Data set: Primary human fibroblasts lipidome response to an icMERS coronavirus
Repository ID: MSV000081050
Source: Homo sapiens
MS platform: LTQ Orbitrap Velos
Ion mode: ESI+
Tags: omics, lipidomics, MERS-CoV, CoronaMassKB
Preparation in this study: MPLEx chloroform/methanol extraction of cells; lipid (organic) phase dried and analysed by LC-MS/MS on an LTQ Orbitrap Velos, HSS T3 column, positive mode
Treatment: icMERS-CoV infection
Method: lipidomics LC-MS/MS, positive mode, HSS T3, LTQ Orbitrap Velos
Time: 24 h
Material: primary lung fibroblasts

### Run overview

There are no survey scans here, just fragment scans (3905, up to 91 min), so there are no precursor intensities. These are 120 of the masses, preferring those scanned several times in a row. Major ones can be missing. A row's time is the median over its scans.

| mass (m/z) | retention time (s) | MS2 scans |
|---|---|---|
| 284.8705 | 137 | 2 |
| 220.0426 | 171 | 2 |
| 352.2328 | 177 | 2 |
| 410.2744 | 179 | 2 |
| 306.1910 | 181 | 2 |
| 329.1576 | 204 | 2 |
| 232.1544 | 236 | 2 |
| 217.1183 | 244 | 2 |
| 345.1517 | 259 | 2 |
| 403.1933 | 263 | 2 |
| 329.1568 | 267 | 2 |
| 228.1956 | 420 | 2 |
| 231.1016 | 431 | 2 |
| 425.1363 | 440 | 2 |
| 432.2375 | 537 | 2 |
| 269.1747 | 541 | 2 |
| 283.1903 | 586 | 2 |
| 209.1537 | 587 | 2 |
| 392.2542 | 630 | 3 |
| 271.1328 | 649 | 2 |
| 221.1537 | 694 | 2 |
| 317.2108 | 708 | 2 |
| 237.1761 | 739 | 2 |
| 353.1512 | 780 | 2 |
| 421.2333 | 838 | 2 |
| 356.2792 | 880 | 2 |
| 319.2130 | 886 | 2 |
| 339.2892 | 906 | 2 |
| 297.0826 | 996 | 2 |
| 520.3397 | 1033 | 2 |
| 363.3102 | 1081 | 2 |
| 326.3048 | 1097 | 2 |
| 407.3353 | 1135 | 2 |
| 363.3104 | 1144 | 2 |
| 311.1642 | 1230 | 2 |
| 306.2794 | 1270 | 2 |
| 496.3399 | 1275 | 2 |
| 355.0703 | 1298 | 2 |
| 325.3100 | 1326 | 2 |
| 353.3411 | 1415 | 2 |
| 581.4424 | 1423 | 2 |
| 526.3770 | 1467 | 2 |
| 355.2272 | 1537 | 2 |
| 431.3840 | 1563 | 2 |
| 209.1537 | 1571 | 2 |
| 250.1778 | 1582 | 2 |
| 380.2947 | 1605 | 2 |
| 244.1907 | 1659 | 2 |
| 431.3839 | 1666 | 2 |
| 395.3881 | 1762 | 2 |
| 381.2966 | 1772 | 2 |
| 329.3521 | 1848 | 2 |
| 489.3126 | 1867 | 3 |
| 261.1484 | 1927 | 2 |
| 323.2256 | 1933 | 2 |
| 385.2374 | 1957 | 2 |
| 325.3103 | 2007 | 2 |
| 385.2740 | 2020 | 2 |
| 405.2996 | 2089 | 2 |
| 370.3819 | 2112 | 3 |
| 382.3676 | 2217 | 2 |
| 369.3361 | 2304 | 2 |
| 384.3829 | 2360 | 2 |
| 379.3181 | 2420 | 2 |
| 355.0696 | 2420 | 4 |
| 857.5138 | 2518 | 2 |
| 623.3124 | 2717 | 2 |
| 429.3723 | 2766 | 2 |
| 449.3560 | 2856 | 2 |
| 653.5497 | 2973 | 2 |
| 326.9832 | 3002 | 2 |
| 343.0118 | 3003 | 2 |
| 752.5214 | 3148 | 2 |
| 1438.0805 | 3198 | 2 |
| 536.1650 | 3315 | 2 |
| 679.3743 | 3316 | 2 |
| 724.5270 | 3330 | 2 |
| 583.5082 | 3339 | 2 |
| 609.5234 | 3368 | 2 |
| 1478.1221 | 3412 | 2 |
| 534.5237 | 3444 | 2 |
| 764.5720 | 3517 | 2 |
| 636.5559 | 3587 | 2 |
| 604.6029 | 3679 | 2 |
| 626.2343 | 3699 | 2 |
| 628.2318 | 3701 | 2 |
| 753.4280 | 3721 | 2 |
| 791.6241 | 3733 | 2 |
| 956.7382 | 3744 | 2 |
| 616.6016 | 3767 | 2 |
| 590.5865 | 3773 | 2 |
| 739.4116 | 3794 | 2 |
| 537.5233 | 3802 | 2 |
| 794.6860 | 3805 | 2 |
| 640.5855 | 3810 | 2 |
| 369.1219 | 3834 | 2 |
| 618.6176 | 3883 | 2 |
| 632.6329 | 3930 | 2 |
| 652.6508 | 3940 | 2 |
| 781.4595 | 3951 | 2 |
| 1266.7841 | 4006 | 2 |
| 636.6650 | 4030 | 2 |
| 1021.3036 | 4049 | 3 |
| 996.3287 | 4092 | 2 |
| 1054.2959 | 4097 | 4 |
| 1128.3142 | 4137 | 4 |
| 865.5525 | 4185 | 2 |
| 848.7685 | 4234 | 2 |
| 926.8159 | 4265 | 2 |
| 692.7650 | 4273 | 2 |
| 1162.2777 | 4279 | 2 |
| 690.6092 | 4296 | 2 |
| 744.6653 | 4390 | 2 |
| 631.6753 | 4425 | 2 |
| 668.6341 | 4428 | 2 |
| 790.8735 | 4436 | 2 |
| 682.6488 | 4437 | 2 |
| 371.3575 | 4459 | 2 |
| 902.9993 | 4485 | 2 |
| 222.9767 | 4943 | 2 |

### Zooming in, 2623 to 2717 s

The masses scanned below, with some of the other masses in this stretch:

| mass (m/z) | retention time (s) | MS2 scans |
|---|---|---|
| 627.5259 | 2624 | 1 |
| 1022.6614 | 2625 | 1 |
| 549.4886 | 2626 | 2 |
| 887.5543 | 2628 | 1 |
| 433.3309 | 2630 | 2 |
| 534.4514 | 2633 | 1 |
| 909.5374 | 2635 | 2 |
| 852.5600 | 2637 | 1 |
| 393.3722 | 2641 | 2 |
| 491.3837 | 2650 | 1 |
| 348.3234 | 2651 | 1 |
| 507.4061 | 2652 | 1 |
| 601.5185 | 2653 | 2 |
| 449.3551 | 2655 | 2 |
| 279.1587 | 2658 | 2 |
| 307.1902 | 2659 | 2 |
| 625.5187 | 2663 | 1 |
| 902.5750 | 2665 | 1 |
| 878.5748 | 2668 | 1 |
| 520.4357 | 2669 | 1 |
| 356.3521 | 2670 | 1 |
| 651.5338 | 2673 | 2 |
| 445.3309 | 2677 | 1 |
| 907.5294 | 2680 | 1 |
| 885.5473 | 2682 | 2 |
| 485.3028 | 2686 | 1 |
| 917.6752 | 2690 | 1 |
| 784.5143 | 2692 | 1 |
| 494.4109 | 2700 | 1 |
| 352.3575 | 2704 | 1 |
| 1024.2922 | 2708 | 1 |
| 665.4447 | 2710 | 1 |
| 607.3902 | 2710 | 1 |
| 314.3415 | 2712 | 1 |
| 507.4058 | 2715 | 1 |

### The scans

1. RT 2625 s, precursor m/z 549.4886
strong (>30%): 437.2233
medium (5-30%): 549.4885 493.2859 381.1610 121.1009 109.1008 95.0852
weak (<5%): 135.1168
Ion formula C35H65O4+; adduct and structure open. A better scan would help confirm this. Some main peaks are unassigned, so the spectrum may be mixed.

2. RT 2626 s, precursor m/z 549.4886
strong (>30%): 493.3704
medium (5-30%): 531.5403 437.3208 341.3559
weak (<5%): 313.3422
Ion formula C35H65O4+; adduct and structure open. A better scan would help confirm this. Some main peaks are unassigned, so the spectrum may be mixed.

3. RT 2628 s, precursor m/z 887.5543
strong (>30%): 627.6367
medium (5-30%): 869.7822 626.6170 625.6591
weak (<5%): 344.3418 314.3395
Best ion formula, uncertain: C47H82O13P+. What was isolated is the M+2 isotope of that ion.

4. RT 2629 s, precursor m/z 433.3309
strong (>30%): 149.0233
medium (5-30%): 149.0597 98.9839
Ion C27H45O4+, likely [M+H]+ of C27H44O4; structure open. (p = 0.75).
Peaks: m/z 149.0597 C9H9O2+; m/z 149.0233 C8H5O3+
Candidates for C27H44O4 [M+H]+, with the chance of each: 2-O-decyl 1-O-nonyl benzene-1,2-dicarboxylate, CCCCCCCCCCOC(=O)c1ccccc1C(=O)OCCCCCCCCC, p=10%; other, p=90%

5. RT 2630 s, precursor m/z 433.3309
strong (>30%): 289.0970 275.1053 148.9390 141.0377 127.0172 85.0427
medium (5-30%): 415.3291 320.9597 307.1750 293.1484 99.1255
Best ion formula, uncertain: C27H45O4+. A better scan would help confirm this. Some main peaks are unassigned, so the spectrum may be mixed.

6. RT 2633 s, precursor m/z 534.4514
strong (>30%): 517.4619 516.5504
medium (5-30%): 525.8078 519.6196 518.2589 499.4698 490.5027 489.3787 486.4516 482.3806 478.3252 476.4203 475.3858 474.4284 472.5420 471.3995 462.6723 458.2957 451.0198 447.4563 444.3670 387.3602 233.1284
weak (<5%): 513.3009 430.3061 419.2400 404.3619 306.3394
Best ion formula, uncertain: C33H60NO4+. Some main peaks are unassigned, so the spectrum may be mixed.

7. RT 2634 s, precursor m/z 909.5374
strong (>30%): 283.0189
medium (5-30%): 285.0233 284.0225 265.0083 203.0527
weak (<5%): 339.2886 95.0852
A weak lead: PI 38:5, C47H81O13P, [M+Na]+. What was isolated is the M+2 isotope of that ion. (p = 0.57)

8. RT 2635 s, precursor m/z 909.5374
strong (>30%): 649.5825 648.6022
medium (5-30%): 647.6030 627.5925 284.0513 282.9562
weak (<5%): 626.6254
A weak lead: PI 38:5, C47H81O13P, [M+Na]+. What was isolated is the M+2 isotope of that ion. (p = 0.70)

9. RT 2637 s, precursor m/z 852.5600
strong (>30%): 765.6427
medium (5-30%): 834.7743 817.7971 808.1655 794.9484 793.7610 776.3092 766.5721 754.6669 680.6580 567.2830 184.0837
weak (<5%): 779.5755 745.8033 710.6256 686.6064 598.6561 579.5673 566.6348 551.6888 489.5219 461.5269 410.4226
Best ion formula, uncertain: C43H83NO13P+. This ion alone may not settle the call. Some main peaks are unassigned, so the spectrum may be mixed.

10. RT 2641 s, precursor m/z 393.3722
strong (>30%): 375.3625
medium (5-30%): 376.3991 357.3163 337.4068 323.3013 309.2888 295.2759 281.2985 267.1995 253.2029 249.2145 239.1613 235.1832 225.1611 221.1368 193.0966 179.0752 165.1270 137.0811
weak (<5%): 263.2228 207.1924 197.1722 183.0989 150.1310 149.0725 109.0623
Ion C26H49O2+, likely [M+H]+ of C26H48O2; structure open. (p = 0.79).
Peaks: m/z 375.3625 C26H47O+; m/z 165.1270 C11H17O+

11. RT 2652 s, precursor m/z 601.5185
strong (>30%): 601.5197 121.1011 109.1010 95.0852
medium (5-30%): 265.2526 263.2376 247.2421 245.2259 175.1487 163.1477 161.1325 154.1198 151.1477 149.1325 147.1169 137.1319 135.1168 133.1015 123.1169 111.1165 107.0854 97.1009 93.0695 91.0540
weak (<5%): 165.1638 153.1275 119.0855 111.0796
Ion C39H69O4+, likely [M+H-H2O]+ of C39H70O5; structure open. (p = 0.83).
Peaks: m/z 601.5197 precursor; m/z 265.2526 C18H33O+; m/z 263.2376 C18H31O+; m/z 247.2421 C18H31+; m/z 245.2259 C18H29+; m/z 175.1487 C13H19+; m/z 165.1638 C12H21+; m/z 163.1477 C12H19+; m/z 161.1325 C12H17+; m/z 153.1275 C10H17O+; m/z 151.1477 C11H19+; m/z 149.1325 C11H17+; m/z 147.1169 C11H15+; m/z 137.1319 C10H17+; m/z 135.1168 C10H15+; m/z 133.1015 C10H13+; m/z 123.1169 C9H15+; m/z 121.1011 C9H13+; m/z 119.0855 C9H11+; m/z 111.1165 C8H15+; m/z 111.0796 C7H11O+; m/z 109.1010 C8H13+; m/z 107.0854 C8H11+; m/z 97.1009 C7H13+; m/z 95.0852 C7H11+; m/z 93.0695 C7H9+; m/z 91.0540 C7H7+

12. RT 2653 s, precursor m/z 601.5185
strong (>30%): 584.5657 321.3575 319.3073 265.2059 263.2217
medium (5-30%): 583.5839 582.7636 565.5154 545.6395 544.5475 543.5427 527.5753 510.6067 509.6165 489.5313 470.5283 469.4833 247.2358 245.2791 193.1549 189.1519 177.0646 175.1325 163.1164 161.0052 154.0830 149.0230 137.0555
Best ion formula, uncertain: C39H69O4+. A better scan would help confirm this. Some main peaks are unassigned, so the spectrum may be mixed.

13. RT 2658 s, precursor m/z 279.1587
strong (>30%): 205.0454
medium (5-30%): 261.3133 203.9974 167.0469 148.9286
Ion formula C16H23O4+; adduct and structure open. A better scan would help confirm this. Some main peaks are unassigned, so the spectrum may be mixed.

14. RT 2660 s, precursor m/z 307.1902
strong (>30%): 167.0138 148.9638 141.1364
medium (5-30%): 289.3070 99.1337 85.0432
Ion formula C18H27O4+; adduct and structure open. A better scan would help confirm this. Some main peaks are unassigned, so the spectrum may be mixed.

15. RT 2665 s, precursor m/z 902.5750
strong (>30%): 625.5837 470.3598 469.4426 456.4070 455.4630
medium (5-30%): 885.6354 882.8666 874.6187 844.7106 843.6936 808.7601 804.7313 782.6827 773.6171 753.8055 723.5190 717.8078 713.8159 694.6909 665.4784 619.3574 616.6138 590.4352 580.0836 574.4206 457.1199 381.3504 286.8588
Best ion formula, uncertain: C47H85NO13P+. (p = 0.59).
Peaks: m/z 590.4352 C35H61NO4P+; m/z 574.4206 C31H61NO6P+; m/z 470.3598 C23H53NO6P+; m/z 381.3504 C28H45+

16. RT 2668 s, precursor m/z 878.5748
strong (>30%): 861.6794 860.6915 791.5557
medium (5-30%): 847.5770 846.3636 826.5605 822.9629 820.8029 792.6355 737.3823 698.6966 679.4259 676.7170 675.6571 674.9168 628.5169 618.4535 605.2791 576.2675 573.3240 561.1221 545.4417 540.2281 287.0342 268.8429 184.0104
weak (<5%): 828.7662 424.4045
Best ion formula, uncertain: C45H85NO13P+.

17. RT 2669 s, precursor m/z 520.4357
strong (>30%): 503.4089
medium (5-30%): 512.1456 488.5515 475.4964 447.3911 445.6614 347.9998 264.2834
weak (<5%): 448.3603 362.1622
Best ion formula, uncertain: C32H58NO4+. (p = 0.80).
Peaks: m/z 503.4089 C32H55O4+
Candidates for C32H54O4 [M+NH4]+, with the chance of each: Docosyl trans-ferulate, CCCCCCCCCCCCCCCCCCCCCCOC(=O)C=Cc1ccc(O)c(OC)c1, p=11%; other, p=89%

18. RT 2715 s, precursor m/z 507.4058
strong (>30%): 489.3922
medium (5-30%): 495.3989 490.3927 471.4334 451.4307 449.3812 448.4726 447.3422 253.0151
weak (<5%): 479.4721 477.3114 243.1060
Ranked ion formulas (unconfirmed): C31H55O5+ 0.40. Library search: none.

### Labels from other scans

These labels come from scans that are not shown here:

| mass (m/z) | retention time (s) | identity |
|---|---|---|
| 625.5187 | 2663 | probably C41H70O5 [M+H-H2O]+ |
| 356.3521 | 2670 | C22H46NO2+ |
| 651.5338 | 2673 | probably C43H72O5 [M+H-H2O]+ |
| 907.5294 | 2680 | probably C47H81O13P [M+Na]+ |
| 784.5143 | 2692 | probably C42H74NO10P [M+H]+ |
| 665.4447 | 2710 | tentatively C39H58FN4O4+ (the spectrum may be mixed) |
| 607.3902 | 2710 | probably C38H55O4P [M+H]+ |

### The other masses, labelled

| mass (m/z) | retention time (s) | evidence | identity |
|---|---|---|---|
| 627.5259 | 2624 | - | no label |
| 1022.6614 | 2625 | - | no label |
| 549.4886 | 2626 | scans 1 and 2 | probably C35H65O4+ (the spectrum may be mixed) |
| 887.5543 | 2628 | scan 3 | perhaps an isotope peak of C47H82O13P+ |
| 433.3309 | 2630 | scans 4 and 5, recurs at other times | probably C27H44O4 [M+H]+ (perhaps background, or a peak's tail) |
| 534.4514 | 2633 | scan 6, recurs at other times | tentatively C33H60NO4+ (the spectrum may be mixed) (perhaps background, or a peak's tail) |
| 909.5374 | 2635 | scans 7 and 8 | perhaps an isotope peak of C47H81NaO13P+ |
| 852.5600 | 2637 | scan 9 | tentatively C43H83NO13P+ (the spectrum may be mixed) |
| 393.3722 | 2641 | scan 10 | probably C26H48O2 [M+H]+ |
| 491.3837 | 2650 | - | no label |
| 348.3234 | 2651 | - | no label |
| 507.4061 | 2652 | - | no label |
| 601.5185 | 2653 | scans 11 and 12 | probably C39H70O5 [M+H-H2O]+ |
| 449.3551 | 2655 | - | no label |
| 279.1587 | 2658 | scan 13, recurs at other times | probably C16H23O4+ (the spectrum may be mixed) (perhaps background, or a peak's tail) |
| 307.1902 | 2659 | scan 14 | probably C18H27O4+ (the spectrum may be mixed) |
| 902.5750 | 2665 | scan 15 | tentatively C47H85NO13P+ |
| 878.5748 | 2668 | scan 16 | tentatively C45H85NO13P+ |
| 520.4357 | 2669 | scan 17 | tentatively C32H58NO4+ |
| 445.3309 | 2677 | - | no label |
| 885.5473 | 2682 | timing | probably [M+H]+ of the molecule that gives 907.5294 (C47H81O13P) |
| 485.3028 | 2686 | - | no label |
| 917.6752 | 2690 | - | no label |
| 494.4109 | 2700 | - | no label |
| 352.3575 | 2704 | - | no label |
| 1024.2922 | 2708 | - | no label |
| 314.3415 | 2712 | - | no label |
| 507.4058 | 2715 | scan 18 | no label |

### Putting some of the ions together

- At 2680 s, 2 masses probably come from one molecule, C47H81O13P: 907.5294 [M+Na]+ and 885.5473 [M+H]+.